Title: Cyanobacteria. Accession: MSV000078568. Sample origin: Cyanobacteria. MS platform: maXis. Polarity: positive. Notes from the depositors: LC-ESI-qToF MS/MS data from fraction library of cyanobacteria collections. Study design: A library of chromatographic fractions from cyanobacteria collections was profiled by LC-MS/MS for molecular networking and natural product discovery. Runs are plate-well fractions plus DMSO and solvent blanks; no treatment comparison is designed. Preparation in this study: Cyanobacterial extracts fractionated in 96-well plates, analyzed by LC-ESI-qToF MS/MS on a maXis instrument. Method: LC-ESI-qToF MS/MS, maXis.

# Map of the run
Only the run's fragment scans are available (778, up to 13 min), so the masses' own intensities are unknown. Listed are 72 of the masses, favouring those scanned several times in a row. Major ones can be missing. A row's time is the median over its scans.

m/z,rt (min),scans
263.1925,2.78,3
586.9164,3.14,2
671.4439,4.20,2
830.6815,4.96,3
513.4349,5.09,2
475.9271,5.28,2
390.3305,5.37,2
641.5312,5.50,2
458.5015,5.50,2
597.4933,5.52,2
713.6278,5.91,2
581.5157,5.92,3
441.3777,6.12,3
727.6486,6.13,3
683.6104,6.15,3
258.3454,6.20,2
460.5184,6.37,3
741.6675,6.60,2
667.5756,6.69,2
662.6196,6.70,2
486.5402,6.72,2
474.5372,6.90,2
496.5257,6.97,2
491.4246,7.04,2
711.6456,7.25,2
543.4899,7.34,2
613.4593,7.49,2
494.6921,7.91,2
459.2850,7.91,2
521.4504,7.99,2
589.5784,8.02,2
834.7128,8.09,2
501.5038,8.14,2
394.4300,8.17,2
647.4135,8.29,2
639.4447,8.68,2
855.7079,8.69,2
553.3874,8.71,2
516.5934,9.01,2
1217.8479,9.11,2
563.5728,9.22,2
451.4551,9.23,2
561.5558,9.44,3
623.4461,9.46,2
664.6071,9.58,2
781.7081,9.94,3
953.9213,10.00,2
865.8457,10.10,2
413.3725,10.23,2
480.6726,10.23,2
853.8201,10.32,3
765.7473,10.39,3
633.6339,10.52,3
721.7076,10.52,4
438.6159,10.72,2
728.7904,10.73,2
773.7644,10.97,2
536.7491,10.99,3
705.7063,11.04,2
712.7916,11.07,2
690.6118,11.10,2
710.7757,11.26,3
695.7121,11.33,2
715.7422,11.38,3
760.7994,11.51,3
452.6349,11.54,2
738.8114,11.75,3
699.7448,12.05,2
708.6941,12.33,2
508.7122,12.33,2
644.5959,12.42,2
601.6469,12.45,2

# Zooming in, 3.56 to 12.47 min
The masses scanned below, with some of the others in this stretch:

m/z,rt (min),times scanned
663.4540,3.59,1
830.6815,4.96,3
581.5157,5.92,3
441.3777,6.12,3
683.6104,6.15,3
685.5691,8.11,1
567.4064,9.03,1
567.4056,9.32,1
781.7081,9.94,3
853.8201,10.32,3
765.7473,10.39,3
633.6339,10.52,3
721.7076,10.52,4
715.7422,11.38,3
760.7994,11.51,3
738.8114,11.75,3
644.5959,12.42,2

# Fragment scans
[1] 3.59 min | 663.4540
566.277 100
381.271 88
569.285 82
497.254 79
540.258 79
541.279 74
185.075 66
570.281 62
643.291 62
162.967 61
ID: Ion formula probably C40H64NaO6+. A better scan would help confirm this.

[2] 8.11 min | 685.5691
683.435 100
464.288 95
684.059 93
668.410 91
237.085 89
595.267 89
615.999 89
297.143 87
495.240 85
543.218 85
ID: Ion formula probably C44H74N2NaO2+. Another ion of the same compound would help confirm this.

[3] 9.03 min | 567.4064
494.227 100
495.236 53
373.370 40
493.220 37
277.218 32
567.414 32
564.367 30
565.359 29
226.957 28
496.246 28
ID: Ion formula probably C36H55O5+. The call may need more than this one scan.

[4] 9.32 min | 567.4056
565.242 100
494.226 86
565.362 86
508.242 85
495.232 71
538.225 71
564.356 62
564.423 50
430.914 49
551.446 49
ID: Ion formula probably C36H55O5+. The call may need more than this one scan.

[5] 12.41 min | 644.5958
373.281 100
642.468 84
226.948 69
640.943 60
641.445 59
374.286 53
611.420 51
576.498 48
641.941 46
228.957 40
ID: Ion formula probably C40H79NNaO3+. Another ion of the same compound would help confirm this.

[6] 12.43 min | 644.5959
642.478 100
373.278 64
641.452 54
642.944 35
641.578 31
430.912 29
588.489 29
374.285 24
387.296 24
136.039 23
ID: Ion formula probably C40H79NNaO3+. Another ion of the same compound would help confirm this.

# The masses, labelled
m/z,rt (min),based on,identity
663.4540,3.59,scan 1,tentatively C40H64NaO6+
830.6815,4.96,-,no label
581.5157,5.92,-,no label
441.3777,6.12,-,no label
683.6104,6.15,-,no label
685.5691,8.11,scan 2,tentatively C44H74N2NaO2+
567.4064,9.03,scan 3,tentatively C36H55O5+
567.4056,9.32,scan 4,tentatively C36H55O5+
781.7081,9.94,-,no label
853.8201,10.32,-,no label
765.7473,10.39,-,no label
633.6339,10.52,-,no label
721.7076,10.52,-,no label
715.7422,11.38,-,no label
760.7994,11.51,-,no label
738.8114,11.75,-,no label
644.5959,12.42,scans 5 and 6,tentatively C40H79NNaO3+